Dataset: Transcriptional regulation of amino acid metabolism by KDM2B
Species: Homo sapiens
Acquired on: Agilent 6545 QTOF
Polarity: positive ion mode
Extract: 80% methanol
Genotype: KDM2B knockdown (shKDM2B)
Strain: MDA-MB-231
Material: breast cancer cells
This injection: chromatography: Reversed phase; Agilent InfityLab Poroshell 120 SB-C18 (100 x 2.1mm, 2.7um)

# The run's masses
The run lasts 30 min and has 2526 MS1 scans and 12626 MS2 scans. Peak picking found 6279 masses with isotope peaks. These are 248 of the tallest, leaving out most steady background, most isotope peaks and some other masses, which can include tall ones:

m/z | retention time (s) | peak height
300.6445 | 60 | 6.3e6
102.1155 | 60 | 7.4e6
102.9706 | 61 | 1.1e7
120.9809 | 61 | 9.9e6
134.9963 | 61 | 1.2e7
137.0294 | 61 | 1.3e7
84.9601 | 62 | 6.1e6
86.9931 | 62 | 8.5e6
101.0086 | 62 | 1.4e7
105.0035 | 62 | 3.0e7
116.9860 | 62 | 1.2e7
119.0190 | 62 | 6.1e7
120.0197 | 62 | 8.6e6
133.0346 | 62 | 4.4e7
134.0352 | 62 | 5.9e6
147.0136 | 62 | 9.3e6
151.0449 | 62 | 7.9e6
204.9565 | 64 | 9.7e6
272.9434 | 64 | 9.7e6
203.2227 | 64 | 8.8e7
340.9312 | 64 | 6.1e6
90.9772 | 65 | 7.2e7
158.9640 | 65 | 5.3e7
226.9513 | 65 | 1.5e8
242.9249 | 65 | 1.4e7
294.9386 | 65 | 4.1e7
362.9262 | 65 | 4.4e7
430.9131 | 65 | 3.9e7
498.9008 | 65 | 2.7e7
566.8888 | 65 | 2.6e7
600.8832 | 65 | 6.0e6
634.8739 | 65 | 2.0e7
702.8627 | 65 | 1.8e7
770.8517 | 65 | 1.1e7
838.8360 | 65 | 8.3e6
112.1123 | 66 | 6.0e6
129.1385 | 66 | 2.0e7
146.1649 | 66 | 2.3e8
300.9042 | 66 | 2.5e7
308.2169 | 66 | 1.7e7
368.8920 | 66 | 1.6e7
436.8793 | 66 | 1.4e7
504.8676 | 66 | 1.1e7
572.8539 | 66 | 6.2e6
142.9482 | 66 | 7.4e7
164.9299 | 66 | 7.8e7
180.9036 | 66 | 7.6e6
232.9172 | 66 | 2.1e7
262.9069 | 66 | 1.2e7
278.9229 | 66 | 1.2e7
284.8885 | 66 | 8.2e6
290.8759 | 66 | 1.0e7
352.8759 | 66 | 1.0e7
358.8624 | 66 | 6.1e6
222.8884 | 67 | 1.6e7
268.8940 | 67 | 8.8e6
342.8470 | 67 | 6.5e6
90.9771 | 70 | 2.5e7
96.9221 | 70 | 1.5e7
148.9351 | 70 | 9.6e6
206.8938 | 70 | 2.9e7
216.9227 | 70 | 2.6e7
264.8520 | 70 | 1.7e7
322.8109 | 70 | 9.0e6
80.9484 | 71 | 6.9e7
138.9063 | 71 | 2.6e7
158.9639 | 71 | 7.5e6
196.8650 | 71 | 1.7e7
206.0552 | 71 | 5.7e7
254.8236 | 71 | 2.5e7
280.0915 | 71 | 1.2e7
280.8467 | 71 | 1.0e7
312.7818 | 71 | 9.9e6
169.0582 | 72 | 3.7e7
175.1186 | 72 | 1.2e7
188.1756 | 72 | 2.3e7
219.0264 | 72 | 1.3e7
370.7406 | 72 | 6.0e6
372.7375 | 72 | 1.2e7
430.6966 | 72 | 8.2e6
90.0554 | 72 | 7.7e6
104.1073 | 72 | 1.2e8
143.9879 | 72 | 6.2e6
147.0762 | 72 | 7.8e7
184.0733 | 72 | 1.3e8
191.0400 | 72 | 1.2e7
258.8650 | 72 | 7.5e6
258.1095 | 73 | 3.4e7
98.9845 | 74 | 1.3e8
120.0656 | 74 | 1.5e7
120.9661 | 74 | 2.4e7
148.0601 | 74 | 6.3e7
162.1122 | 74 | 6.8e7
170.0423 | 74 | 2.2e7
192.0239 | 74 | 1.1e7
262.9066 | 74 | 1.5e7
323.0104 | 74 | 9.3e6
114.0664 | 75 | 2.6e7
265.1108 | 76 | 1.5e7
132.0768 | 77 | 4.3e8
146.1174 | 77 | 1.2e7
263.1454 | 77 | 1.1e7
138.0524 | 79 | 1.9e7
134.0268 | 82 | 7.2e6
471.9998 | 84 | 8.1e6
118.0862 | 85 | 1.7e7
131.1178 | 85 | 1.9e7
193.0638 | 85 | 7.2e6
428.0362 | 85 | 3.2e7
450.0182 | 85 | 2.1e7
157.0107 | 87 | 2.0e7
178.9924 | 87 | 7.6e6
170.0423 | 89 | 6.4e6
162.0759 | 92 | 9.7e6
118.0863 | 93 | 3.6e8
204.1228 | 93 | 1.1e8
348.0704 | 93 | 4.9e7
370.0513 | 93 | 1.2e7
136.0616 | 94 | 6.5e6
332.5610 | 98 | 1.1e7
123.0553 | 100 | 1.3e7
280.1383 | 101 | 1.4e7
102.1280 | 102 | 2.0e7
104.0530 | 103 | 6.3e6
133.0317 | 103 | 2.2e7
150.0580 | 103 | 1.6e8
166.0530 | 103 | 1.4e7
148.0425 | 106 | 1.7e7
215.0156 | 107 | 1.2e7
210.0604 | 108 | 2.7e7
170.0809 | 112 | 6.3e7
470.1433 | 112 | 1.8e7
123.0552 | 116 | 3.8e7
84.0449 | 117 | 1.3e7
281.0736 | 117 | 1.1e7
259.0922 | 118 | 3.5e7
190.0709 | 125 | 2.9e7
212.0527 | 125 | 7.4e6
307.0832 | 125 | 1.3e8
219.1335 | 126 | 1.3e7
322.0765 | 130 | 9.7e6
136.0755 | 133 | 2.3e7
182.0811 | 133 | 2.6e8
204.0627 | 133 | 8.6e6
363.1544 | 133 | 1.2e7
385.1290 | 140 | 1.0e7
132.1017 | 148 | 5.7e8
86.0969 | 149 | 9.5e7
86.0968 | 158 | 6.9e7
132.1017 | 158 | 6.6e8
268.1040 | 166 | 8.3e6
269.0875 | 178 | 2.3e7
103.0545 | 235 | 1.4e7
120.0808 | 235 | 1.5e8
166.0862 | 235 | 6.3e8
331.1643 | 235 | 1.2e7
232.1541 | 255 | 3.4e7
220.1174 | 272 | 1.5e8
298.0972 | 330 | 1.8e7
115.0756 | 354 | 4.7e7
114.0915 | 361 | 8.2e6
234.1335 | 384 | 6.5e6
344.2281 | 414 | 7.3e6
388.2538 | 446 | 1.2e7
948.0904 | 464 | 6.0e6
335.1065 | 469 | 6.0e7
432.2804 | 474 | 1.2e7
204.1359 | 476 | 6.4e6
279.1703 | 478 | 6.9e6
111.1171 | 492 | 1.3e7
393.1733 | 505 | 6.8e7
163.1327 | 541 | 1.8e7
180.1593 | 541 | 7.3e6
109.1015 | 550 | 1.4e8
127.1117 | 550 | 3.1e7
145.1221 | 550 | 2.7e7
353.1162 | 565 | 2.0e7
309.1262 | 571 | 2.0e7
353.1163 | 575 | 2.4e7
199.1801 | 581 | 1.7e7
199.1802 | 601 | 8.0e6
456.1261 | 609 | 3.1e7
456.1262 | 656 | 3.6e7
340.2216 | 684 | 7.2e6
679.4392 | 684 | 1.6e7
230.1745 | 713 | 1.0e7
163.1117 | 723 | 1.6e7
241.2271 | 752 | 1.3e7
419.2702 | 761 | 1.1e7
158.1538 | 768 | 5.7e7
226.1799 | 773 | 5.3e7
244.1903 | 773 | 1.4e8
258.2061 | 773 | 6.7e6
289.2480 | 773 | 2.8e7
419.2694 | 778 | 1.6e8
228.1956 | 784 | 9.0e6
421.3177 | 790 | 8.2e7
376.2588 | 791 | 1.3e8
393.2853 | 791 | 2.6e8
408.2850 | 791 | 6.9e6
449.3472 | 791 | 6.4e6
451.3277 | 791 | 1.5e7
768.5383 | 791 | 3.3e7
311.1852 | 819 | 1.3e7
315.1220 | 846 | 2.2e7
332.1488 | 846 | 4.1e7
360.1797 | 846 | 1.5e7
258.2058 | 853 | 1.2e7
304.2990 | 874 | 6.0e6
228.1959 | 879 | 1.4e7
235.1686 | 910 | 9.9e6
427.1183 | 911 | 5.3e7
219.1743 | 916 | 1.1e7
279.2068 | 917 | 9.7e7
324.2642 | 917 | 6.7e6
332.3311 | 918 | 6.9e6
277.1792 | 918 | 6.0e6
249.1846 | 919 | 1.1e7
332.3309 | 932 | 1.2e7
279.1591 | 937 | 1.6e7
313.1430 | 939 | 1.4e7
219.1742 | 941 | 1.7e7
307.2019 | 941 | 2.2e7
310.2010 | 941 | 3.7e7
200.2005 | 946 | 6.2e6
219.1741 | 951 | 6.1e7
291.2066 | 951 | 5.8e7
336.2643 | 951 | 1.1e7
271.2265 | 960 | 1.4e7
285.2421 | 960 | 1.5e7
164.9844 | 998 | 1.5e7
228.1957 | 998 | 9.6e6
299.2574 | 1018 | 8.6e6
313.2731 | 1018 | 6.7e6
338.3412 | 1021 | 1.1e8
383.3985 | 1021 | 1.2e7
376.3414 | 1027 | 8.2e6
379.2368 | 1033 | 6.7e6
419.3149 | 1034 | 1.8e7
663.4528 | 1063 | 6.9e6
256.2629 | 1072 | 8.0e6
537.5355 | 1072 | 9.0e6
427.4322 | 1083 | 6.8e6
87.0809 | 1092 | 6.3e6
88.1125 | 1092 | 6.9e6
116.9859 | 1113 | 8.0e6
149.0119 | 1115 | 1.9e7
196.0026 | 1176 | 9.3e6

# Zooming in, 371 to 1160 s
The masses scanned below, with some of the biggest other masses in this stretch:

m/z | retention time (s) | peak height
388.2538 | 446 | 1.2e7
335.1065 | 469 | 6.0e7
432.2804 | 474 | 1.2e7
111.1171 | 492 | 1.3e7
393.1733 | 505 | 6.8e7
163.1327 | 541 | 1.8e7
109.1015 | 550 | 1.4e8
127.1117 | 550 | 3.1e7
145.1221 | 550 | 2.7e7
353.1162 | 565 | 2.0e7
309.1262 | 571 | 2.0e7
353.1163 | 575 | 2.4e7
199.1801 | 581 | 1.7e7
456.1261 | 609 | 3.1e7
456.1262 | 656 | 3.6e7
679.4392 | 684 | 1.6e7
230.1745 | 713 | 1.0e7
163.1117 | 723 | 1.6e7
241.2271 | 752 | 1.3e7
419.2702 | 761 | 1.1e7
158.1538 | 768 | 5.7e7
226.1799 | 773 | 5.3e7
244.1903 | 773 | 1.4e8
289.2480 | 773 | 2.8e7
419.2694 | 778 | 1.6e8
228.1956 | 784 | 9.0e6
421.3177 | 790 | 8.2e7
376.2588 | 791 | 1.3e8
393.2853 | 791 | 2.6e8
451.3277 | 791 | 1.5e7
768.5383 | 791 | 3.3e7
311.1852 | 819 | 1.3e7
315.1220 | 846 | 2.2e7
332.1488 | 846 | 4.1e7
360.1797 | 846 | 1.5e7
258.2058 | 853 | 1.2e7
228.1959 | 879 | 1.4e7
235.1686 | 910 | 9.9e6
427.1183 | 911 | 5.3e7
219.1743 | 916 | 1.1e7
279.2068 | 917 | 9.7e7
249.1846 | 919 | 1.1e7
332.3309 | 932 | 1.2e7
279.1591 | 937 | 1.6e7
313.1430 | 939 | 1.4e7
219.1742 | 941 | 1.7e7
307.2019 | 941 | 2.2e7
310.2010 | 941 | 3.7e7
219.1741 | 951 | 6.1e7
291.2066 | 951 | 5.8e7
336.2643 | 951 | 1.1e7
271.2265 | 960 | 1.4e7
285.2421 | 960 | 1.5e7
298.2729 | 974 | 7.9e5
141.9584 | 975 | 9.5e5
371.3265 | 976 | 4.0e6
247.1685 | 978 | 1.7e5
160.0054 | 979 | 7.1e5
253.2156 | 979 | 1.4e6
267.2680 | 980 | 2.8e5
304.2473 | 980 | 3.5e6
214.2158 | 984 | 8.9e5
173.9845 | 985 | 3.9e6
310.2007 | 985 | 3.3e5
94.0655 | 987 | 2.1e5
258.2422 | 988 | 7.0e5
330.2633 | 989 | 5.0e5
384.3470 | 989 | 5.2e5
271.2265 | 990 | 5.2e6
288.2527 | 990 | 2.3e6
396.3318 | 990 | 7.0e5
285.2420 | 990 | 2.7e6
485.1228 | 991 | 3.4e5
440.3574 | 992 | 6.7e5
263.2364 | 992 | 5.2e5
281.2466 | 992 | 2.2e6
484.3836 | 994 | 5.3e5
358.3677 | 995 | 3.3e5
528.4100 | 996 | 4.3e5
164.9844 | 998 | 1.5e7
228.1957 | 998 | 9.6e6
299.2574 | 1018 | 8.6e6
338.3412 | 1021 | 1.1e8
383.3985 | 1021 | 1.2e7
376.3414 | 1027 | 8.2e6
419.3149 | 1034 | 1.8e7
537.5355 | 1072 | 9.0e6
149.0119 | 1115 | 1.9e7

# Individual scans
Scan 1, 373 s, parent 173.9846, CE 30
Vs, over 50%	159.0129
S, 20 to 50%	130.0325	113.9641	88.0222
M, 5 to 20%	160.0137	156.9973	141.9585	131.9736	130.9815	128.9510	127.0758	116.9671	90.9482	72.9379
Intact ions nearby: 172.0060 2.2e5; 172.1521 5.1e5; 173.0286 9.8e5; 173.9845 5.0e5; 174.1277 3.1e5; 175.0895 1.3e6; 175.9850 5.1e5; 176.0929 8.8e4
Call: Reads as inorganic or metal-containing ion.

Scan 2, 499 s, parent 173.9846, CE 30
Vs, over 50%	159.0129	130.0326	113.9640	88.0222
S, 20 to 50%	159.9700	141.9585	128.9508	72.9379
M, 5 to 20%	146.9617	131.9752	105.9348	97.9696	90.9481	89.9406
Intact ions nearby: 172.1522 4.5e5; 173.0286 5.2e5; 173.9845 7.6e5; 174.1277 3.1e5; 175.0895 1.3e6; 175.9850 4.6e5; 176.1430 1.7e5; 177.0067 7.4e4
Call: Reads as inorganic or metal-containing ion.

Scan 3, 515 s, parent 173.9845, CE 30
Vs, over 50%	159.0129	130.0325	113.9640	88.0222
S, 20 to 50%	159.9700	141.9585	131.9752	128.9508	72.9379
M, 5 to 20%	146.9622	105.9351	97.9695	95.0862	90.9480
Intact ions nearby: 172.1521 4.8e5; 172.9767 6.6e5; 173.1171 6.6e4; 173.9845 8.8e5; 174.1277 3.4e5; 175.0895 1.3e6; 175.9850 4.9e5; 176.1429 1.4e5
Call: Reads as inorganic or metal-containing ion.

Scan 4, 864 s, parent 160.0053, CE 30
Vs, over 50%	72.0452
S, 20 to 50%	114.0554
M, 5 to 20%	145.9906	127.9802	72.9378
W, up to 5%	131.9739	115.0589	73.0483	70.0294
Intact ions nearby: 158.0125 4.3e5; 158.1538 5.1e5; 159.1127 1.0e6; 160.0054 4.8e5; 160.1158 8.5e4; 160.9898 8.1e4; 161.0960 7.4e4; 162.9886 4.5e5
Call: Reads as inorganic or metal-containing ion.

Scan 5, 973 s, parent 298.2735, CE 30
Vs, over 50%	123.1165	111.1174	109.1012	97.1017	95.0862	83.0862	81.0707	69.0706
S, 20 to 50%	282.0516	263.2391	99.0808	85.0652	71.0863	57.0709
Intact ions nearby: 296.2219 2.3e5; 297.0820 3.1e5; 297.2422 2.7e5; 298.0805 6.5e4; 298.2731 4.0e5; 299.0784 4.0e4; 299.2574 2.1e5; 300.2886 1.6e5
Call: Ion formula C18H36NO2+; adduct and structure open.
Peaks: 57.0709: C4H9+; 69.0706: C5H9+; 71.0863: C5H11+; 81.0707: C6H9+; 83.0862: C6H11+; 85.0652: C5H9O+; 95.0862: C7H11+; 97.1017: C7H13+; 99.0808: C6H11O+; 109.1012: C8H13+; 111.1174: C8H15+; 123.1165: C9H15+

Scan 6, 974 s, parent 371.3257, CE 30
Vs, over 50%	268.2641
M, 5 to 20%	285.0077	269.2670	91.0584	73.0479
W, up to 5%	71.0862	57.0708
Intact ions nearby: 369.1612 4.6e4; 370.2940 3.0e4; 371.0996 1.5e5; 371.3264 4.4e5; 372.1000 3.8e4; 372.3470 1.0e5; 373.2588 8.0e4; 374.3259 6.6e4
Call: Ion formula C21H43N2O3+; adduct and structure open.
Peaks: 268.2641: C17H34NO+

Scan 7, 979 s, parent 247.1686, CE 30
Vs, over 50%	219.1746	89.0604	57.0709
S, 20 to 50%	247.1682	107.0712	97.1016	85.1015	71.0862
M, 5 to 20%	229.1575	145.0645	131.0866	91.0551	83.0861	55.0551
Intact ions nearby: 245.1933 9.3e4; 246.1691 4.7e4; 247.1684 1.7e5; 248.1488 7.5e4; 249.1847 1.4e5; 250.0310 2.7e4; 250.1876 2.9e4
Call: Ion formula C16H23O2+; adduct and structure open.
Peaks: 55.0551: C4H7+; 57.0709: C4H9+; 71.0862: C5H11+; 83.0861: C6H11+; 85.1015: C6H13+; 91.0551: C7H7+; 97.1016: C7H13+; 131.0866: C10H11+; 145.0645: C10H9O+; 219.1746: C15H23O+ loss of CO; 247.1682: C16H23O2+ (precursor)

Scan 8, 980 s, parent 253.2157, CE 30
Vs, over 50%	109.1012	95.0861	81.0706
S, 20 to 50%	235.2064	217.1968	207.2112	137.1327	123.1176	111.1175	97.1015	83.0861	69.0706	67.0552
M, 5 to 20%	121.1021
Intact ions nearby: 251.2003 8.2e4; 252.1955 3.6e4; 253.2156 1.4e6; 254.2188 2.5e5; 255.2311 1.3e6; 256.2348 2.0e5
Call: Ion formula C16H29O2+; adduct and structure open. Class: Fatty Acyls.
Peaks: 67.0552: C5H7+; 69.0706: C5H9+; 81.0706: C6H9+; 83.0861: C6H11+; 95.0861: C7H11+; 97.1015: C7H13+; 109.1012: C8H13+; 111.1175: C8H15+; 121.1021: C9H13+; 123.1176: C9H15+; 137.1327: C10H17+; 207.2112: C15H27+ loss of CH2O2; 217.1968: C16H25+ loss of 2 H2O; 235.2064: C16H27O+ loss of H2O

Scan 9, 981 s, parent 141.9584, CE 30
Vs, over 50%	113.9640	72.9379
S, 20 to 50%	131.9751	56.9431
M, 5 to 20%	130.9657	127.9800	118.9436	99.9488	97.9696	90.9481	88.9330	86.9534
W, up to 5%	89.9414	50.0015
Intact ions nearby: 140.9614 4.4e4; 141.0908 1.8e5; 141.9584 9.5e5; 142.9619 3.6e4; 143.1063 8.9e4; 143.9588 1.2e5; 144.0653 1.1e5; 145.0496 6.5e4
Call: Reads as inorganic or metal-containing ion.

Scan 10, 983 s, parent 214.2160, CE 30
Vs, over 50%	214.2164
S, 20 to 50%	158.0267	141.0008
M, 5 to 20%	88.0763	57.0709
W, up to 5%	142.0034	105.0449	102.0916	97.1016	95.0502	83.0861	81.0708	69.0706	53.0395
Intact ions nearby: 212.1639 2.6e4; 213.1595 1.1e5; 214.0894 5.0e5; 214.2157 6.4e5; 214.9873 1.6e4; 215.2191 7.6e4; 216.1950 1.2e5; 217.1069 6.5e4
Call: Best ion formula, uncertain: C13H28NO+. The call may need more than this one scan.

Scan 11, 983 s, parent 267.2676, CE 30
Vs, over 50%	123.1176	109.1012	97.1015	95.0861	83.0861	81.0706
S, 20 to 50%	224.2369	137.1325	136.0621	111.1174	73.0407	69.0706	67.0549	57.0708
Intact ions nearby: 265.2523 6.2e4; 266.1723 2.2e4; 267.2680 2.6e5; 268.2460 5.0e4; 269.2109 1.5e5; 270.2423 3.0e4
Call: Ion C18H35O+, likely [M+H]+ of C18H34O; structure open.
Peaks: 57.0708: C4H9+; 67.0549: C5H7+; 69.0706: C5H9+; 81.0706: C6H9+; 83.0861: C6H11+; 95.0861: C7H11+; 97.1015: C7H13+; 109.1012: C8H13+; 111.1174: C8H15+; 123.1176: C9H15+; 137.1325: C10H17+

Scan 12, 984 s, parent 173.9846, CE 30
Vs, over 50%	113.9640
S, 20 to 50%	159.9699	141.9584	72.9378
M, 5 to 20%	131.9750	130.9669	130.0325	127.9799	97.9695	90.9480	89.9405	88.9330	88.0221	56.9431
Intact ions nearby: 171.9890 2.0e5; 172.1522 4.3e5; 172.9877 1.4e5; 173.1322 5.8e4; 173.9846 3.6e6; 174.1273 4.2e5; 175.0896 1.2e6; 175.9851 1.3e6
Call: Reads as inorganic or metal-containing ion.

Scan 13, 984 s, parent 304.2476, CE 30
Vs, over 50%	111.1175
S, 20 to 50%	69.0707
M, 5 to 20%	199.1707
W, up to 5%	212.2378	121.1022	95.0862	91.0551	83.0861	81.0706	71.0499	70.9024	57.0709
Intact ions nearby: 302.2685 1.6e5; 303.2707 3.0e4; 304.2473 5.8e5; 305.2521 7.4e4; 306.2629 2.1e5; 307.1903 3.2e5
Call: Likely 2,2,4-Trimethyl-1,3-pentadienol diisobutyrate, CC(C)C(=O)OCC(C)(C)C(OC(=O)C(C)C)C(C)C (C16H30O4, [M+NH4]+).
Ranked candidates for C16H30O4 [M+NH4]+: 2,2,4-Trimethyl-1,3-pentadienol diisobutyrate, CC(C)C(=O)OCC(C)(C)C(OC(=O)C(C)C)C(C)C: 83%; (3-butanoyloxy-2,2,4-trimethylpentyl) butanoate, CCCC(=O)OCC(C)(C)C(OC(=O)CCC)C(C)C: 4%; something else: 13%
Peaks: 57.0709: C4H9+; 69.0707: C5H9+; 83.0861: C6H11+; 95.0862: C7H11+; 111.1175: C8H15+; 199.1707: C12H23O2+; 212.2378: C14H30N+ loss of C2H4O4

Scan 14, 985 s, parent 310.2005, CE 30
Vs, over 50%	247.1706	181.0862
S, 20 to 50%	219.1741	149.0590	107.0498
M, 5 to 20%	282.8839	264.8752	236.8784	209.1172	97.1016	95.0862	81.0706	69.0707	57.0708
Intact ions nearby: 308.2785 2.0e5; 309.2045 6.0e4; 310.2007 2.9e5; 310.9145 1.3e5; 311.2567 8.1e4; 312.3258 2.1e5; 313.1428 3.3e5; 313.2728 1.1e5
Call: Ion C17H28NO4+, likely [M+NH4]+ of C17H24O4; structure open.
Peaks: 57.0708: C4H9+; 69.0707: C5H9+; 81.0706: C6H9+; 95.0862: C7H11+; 97.1016: C7H13+; 107.0498: C7H7O+; 181.0862: C10H13O3+; 209.1172: C12H17O3+; 247.1706: C16H23O2+ loss of CH5NO2

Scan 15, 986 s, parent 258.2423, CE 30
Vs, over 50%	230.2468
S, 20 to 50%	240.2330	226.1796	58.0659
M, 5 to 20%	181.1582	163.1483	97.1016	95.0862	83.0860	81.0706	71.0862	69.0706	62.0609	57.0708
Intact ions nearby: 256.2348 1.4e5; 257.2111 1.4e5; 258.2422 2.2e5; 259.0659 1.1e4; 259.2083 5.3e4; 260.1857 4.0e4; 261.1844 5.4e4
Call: Ion formula C15H32NO2+; adduct and structure open.
Peaks: 57.0708: C4H9+; 58.0659: C3H8N+; 62.0609: C2H8NO+; 69.0706: C5H9+; 71.0862: C5H11+; 81.0706: C6H9+; 83.0860: C6H11+; 95.0862: C7H11+; 97.1016: C7H13+; 163.1483: C12H19+; 240.2330: C15H30NO+ loss of H2O

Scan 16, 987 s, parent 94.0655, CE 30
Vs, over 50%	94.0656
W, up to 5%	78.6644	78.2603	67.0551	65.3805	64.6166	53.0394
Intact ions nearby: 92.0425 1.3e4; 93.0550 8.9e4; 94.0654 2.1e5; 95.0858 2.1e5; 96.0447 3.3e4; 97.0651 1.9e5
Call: Ion formula C6H8N+; adduct and structure open.
Peaks: 53.0394: C4H5+ loss of C2H3N; 67.0551: C5H7+ loss of HCN; 94.0656: C6H8N+ (precursor)

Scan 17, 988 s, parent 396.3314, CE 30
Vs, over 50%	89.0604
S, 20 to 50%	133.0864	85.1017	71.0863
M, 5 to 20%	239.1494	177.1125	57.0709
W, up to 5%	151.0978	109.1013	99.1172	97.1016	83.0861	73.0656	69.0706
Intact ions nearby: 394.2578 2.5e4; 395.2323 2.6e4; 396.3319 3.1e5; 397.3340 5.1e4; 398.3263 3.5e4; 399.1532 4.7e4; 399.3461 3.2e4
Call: Tentatively 2-[2-[2-[2-(2-decoxyethoxy)ethoxy]ethoxy]ethoxy]ethanol, CCCCCCCCCCOCCOCCOCCOCCOCCO or a related isomer (C20H42O6, [M+NH4]+).
Peaks: 57.0709: C4H9+; 69.0706: C5H9+; 71.0863: C5H11+; 73.0656: C4H9O+; 83.0861: C6H11+; 85.1017: C6H13+; 89.0604: C4H9O2+; 97.1016: C7H13+; 99.1172: C7H15+; 109.1013: C8H13+; 133.0864: C6H13O3+; 151.0978: C6H15O4+; 177.1125: C8H17O4+; 239.1494: C10H23O6+

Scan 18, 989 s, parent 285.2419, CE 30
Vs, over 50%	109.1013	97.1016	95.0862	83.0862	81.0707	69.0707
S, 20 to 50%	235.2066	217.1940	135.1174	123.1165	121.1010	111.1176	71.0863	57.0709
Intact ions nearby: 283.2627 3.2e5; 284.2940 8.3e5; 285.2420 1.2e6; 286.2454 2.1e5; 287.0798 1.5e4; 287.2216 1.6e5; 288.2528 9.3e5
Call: Ion formula C17H33O3+; adduct and structure open.
Peaks: 57.0709: C4H9+; 69.0707: C5H9+; 71.0863: C5H11+; 81.0707: C6H9+; 83.0862: C6H11+; 95.0862: C7H11+; 97.1016: C7H13+; 109.1013: C8H13+; 111.1176: C8H15+; 121.1010: C9H13+; 123.1165: C9H15+; 135.1174: C10H15+; 235.2066: C16H27O+

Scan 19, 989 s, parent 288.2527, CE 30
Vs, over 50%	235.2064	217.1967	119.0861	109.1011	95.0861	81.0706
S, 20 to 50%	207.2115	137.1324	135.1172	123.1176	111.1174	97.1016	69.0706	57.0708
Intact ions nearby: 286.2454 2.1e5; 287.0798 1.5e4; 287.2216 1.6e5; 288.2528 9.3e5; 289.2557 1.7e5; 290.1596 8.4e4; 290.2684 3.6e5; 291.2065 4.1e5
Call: Level 3: related to the [M+NH4]+ ion of Neodihydroprotolichesterinic acid, CC1C(=O)OC(CCCCCCCCCC(C)(C)C)C1C(=O)O, with -C3H4O (-56.0262 Da). Formula C16H30O3, [M+NH4]+. The formula is firmer than the structure.
Peaks: 57.0708: C4H9+; 69.0706: C5H9+; 81.0706: C6H9+; 95.0861: C7H11+; 97.1016: C7H13+; 109.1011: C8H13+; 111.1174: C8H15+; 119.0861: C9H11+; 123.1176: C9H15+; 135.1172: C10H15+; 137.1324: C10H17+; 207.2115: C15H27+; 217.1967: C16H25+; 235.2064: C16H27O+ loss of 2 H2O + NH3

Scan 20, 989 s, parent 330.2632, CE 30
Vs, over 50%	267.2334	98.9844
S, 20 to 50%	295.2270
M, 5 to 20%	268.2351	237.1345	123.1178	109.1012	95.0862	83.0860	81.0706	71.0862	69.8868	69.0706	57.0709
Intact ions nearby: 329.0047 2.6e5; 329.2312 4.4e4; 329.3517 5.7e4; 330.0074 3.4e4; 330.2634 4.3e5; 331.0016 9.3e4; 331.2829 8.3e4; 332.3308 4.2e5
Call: Ion C18H36NO4+, likely [M+NH4]+ of C18H32O4; structure open.
Peaks: 57.0709: C4H9+; 69.0706: C5H9+; 71.0862: C5H11+; 81.0706: C6H9+; 83.0860: C6H11+; 95.0862: C7H11+; 109.1012: C8H13+; 123.1178: C9H15+; 267.2334: C17H31O2+ loss of CH5NO2; 295.2270: C18H31O3+ loss of H2O + NH3

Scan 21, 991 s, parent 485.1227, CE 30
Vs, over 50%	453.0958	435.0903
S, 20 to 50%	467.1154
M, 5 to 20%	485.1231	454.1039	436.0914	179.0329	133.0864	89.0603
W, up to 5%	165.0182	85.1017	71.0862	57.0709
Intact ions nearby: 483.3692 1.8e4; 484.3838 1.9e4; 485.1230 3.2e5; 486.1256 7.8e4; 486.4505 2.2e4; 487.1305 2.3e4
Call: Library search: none. No confident formula. Mass differences fit H2O to 467.1154. Fragments with one fitting formula: 133.0864 C6H13O3+, 89.0603 C4H9O2+.

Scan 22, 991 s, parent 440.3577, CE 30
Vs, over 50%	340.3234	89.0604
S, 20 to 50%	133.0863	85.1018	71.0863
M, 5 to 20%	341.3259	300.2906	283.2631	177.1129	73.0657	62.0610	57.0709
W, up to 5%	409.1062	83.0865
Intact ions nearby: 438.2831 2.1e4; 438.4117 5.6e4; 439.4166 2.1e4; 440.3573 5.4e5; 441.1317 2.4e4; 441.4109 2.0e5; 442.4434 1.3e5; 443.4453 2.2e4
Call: Best ion formula, uncertain: C22H50NO7+. Class: Organooxygen compounds.
Peaks: 57.0709: C4H9+; 71.0863: C5H11+; 73.0657: C4H9O+; 83.0865: C6H11+; 85.1018: C6H13+; 89.0604: C4H9O2+; 133.0863: C6H13O3+; 177.1129: C8H17O4+; 340.3234: C21H42NO2+

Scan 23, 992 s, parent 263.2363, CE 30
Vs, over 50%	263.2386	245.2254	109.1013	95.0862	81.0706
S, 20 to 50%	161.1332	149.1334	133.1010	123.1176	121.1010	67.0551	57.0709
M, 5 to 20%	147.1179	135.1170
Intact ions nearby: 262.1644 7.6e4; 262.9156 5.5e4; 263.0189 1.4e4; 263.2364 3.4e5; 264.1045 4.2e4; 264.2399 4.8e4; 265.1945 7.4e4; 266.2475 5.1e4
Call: Ion formula C18H31O+; adduct and structure open. Class: Fatty Acyls.
Peaks: 57.0709: C4H9+; 67.0551: C5H7+; 81.0706: C6H9+; 95.0862: C7H11+; 109.1013: C8H13+; 121.1010: C9H13+; 123.1176: C9H15+; 133.1010: C10H13+; 135.1170: C10H15+; 147.1179: C11H15+; 149.1334: C11H17+; 161.1332: C12H17+; 263.2386: C18H31O+ (precursor)

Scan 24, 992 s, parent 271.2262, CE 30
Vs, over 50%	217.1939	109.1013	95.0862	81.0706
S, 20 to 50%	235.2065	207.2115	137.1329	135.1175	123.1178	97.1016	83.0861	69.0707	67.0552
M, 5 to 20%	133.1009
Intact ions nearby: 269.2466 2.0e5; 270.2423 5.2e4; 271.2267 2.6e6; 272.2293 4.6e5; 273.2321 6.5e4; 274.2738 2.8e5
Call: Comes out with scan 19, and the two masses fit one molecule, C16H30O3, as [M+NH4]+ there and [M+H]+ here. That would make the ion C16H31O3+.
Peaks: 67.0552: C5H7+; 69.0707: C5H9+; 81.0706: C6H9+; 83.0861: C6H11+; 95.0862: C7H11+; 97.1016: C7H13+; 109.1013: C8H13+; 123.1178: C9H15+; 133.1009: C10H13+; 135.1175: C10H15+; 137.1329: C10H17+; 235.2065: C16H27O+ loss of 2 H2O

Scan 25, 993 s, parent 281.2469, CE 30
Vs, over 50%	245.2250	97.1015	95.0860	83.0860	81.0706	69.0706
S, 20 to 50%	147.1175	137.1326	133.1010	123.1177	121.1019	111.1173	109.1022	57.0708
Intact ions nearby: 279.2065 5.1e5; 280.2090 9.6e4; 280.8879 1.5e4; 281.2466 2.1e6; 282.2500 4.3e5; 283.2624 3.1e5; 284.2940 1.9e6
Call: Ion formula C18H33O2+; adduct and structure open.
Peaks: 57.0708: C4H9+; 69.0706: C5H9+; 81.0706: C6H9+; 83.0860: C6H11+; 95.0860: C7H11+; 97.1015: C7H13+; 109.1022: C8H13+; 111.1173: C8H15+; 121.1019: C9H13+; 123.1177: C9H15+; 133.1010: C10H13+; 137.1326: C10H17+; 147.1175: C11H15+

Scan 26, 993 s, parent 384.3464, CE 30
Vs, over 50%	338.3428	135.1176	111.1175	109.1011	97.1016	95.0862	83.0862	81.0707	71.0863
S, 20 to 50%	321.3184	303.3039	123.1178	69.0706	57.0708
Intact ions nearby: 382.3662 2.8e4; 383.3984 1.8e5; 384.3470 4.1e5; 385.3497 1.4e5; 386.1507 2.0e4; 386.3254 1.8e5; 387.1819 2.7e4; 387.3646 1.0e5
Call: Ion C23H46NO3+, likely [M+H]+ of C23H45NO3; structure open.
Ranked candidates for C23H45NO3 [M+H]+: 23-amino-23-oxotricosanoic acid, NC(=O)CCCCCCCCCCCCCCCCCCCCCC(=O)O: 13%; something else: 87%
Peaks: 57.0708: C4H9+; 69.0706: C5H9+; 71.0863: C5H11+; 81.0707: C6H9+; 83.0862: C6H11+; 95.0862: C7H11+; 97.1016: C7H13+; 109.1011: C8H13+; 111.1175: C8H15+; 123.1178: C9H15+; 135.1176: C10H15+; 338.3428: C22H44NO+ loss of CH2O2

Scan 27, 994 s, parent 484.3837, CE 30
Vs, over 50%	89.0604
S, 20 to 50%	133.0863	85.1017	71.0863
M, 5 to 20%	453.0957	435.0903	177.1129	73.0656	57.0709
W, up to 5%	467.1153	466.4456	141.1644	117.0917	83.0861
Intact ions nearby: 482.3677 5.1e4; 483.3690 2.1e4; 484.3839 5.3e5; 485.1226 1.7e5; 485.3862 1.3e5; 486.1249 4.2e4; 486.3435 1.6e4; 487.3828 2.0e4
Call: Tentatively CCCCCCCCCCOCCOCCOCCOCCOCCOCCOCCO or a related isomer (C24H50O8, [M+NH4]+).
Peaks: 57.0709: C4H9+; 71.0863: C5H11+; 73.0656: C4H9O+; 85.1017: C6H13+; 89.0604: C4H9O2+; 133.0863: C6H13O3+; 141.1644: C10H21+; 177.1129: C8H17O4+

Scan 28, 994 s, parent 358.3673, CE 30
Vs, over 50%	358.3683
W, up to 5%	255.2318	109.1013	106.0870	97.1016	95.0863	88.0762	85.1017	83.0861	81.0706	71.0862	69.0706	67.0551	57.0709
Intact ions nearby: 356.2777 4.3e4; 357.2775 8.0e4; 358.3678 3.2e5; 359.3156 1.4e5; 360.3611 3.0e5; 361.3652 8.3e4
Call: Ion formula C22H48NO2+; adduct and structure open.
Peaks: 57.0709: C4H9+; 67.0551: C5H7+; 69.0706: C5H9+; 71.0862: C5H11+; 81.0706: C6H9+; 83.0861: C6H11+; 85.1017: C6H13+; 95.0863: C7H11+; 97.1016: C7H13+; 109.1013: C8H13+; 358.3683: C22H48NO2+ (precursor)

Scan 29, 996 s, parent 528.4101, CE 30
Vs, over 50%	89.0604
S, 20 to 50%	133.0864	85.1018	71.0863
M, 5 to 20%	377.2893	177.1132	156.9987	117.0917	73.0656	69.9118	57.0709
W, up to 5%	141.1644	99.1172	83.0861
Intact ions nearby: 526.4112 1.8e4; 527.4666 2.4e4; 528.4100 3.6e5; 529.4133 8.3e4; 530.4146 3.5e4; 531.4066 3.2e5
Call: Tentatively CCCCCCCCCCOCCOCCOCCOCCOCCOCCOCCOCCO or a related isomer (C26H54O9, [M+NH4]+).
Peaks: 57.0709: C4H9+; 71.0863: C5H11+; 73.0656: C4H9O+; 83.0861: C6H11+; 85.1018: C6H13+; 89.0604: C4H9O2+; 99.1172: C7H15+; 117.0917: C6H13O2+; 133.0864: C6H13O3+; 141.1644: C10H21+; 177.1132: C8H17O4+

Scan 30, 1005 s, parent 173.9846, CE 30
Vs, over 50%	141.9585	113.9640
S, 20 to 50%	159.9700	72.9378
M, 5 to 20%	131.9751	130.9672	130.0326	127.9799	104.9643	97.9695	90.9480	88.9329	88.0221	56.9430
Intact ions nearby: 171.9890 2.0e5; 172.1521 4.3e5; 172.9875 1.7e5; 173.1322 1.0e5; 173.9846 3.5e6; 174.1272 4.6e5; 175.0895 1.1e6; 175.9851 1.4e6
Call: Reads as inorganic or metal-containing ion.

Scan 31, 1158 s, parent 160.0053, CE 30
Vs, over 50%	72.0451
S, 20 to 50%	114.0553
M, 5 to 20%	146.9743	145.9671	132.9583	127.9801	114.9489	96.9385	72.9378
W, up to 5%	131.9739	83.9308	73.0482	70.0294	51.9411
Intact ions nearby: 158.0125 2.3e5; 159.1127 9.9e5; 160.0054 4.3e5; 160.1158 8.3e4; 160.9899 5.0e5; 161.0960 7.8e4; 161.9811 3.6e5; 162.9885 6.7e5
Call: Reads as inorganic or metal-containing ion.

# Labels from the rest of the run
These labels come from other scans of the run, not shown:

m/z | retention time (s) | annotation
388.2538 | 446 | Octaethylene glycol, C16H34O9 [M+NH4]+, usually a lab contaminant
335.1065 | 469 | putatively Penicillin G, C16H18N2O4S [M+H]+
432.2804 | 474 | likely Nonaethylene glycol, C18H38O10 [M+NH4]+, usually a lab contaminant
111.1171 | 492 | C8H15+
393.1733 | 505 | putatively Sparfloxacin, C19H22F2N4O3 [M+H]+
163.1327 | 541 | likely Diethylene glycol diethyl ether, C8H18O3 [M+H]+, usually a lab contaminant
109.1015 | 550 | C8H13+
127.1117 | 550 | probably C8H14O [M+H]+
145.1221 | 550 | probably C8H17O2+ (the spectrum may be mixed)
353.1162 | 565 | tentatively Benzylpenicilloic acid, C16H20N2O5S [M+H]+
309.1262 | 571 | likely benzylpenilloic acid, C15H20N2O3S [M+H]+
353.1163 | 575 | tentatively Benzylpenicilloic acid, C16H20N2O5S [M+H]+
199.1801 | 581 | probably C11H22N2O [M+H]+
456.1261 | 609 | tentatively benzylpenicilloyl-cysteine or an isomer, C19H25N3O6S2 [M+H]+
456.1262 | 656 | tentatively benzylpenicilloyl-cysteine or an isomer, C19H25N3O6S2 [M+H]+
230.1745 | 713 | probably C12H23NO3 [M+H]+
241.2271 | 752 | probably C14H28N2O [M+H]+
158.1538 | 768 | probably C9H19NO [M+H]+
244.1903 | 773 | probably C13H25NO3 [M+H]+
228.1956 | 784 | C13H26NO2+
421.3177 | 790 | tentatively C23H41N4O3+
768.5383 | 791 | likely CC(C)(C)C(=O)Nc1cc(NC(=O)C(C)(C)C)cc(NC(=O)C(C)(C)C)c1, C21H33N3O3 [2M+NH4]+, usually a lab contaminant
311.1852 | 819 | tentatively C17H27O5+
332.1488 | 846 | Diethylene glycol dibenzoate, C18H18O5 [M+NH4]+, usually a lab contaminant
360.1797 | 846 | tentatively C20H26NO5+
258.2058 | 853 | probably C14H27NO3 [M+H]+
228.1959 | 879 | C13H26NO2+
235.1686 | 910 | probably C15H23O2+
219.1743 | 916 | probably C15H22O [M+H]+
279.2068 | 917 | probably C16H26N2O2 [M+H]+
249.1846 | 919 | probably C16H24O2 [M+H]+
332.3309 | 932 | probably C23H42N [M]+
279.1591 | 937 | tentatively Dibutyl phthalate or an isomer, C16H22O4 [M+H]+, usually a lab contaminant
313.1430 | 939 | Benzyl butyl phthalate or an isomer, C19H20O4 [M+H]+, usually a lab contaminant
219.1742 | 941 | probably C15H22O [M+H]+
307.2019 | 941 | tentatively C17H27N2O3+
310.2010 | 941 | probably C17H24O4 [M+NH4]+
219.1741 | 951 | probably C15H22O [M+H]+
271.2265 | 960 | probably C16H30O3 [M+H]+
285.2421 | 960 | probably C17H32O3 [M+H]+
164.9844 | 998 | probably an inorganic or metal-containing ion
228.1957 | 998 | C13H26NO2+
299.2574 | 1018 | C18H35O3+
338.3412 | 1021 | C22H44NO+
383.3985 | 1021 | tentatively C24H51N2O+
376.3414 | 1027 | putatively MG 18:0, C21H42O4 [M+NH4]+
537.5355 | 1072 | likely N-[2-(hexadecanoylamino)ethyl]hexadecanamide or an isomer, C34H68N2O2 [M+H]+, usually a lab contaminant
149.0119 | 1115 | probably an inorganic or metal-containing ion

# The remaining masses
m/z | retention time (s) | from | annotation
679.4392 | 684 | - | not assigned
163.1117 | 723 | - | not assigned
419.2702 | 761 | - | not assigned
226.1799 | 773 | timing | probably [M+H-H2O]+ of the molecule that gives 244.1903 (C13H25NO3)
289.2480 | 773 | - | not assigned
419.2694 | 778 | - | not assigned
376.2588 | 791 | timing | probably [M+H]+ of the molecule that gives 768.5383 (C21H33N3O3), usually a lab contaminant
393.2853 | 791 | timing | probably [M+NH4]+ of the molecule that gives 768.5383 (C21H33N3O3), usually a lab contaminant
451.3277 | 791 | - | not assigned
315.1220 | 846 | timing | probably [M+H]+ of the molecule that gives 332.1488 (Diethylene glycol dibenzoate), usually a lab contaminant
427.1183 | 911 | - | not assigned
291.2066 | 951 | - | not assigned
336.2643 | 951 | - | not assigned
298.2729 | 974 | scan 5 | C18H36NO2+
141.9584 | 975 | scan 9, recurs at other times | probably an inorganic or metal-containing ion (perhaps background, or a peak's tail)
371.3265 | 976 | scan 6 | C21H43N2O3+
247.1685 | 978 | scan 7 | C16H23O2+
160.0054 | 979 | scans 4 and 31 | probably an inorganic or metal-containing ion
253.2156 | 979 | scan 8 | C16H29O2+
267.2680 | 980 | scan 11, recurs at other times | probably C18H34O [M+H]+ (perhaps background, or a peak's tail)
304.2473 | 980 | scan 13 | likely 2,2,4-Trimethyl-1,3-pentadienol diisobutyrate, C16H30O4 [M+NH4]+, usually a lab contaminant
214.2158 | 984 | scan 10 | tentatively C13H28NO+
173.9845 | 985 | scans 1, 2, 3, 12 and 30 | probably an inorganic or metal-containing ion
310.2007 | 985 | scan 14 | probably C17H24O4 [M+NH4]+
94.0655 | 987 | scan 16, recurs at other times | C6H8N+ (perhaps background, or a peak's tail)
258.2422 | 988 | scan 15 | C15H32NO2+
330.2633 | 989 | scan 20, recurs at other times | probably C18H32O4 [M+NH4]+ (perhaps background, or a peak's tail)
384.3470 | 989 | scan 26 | probably C23H45NO3 [M+H]+
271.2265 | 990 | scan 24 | probably C16H30O3 [M+H]+
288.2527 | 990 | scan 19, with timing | probably [M+NH4]+ of the molecule that gives 271.2265 (C16H30O3)
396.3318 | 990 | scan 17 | tentatively 2-[2-[2-[2-(2-decoxyethoxy)ethoxy]ethoxy]ethoxy]ethanol or an isomer, C20H42O6 [M+NH4]+, usually a lab contaminant
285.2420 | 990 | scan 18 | C17H33O3+
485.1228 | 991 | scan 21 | not assigned
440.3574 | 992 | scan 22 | tentatively C22H50NO7+
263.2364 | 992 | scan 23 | C18H31O+
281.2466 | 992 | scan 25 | C18H33O2+
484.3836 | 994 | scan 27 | tentatively CCCCCCCCCCOCCOCCOCCOCCOCCOCCOCCO or an isomer, C24H50O8 [M+NH4]+, usually a lab contaminant
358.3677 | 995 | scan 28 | C22H48NO2+
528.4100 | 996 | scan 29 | tentatively CCCCCCCCCCOCCOCCOCCOCCOCCOCCOCCOCCO or an isomer, C26H54O9 [M+NH4]+, usually a lab contaminant
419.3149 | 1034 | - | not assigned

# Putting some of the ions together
- At 773 s, 2 masses probably come from one molecule, C13H25NO3: 244.1903 [M+H]+ and 226.1799 [M+H-H2O]+.
- At 791 s, 3 masses probably come from one molecule, likely CC(C)(C)C(=O)Nc1cc(NC(=O)C(C)(C)C)cc(NC(=O)C(C)(C)C)c1 (C21H33N3O3), usually a lab contaminant: 768.5383 [2M+NH4]+, 376.2588 [M+H]+ and 393.2853 [M+NH4]+.
- At 846 s, 2 masses probably come from one molecule, Diethylene glycol dibenzoate (C18H18O5), usually a lab contaminant: 332.1488 [M+NH4]+ and 315.1220 [M+H]+.
- At 990 s, 2 masses probably come from one molecule, C16H30O3: 271.2265 [M+H]+ and 288.2527 [M+NH4]+.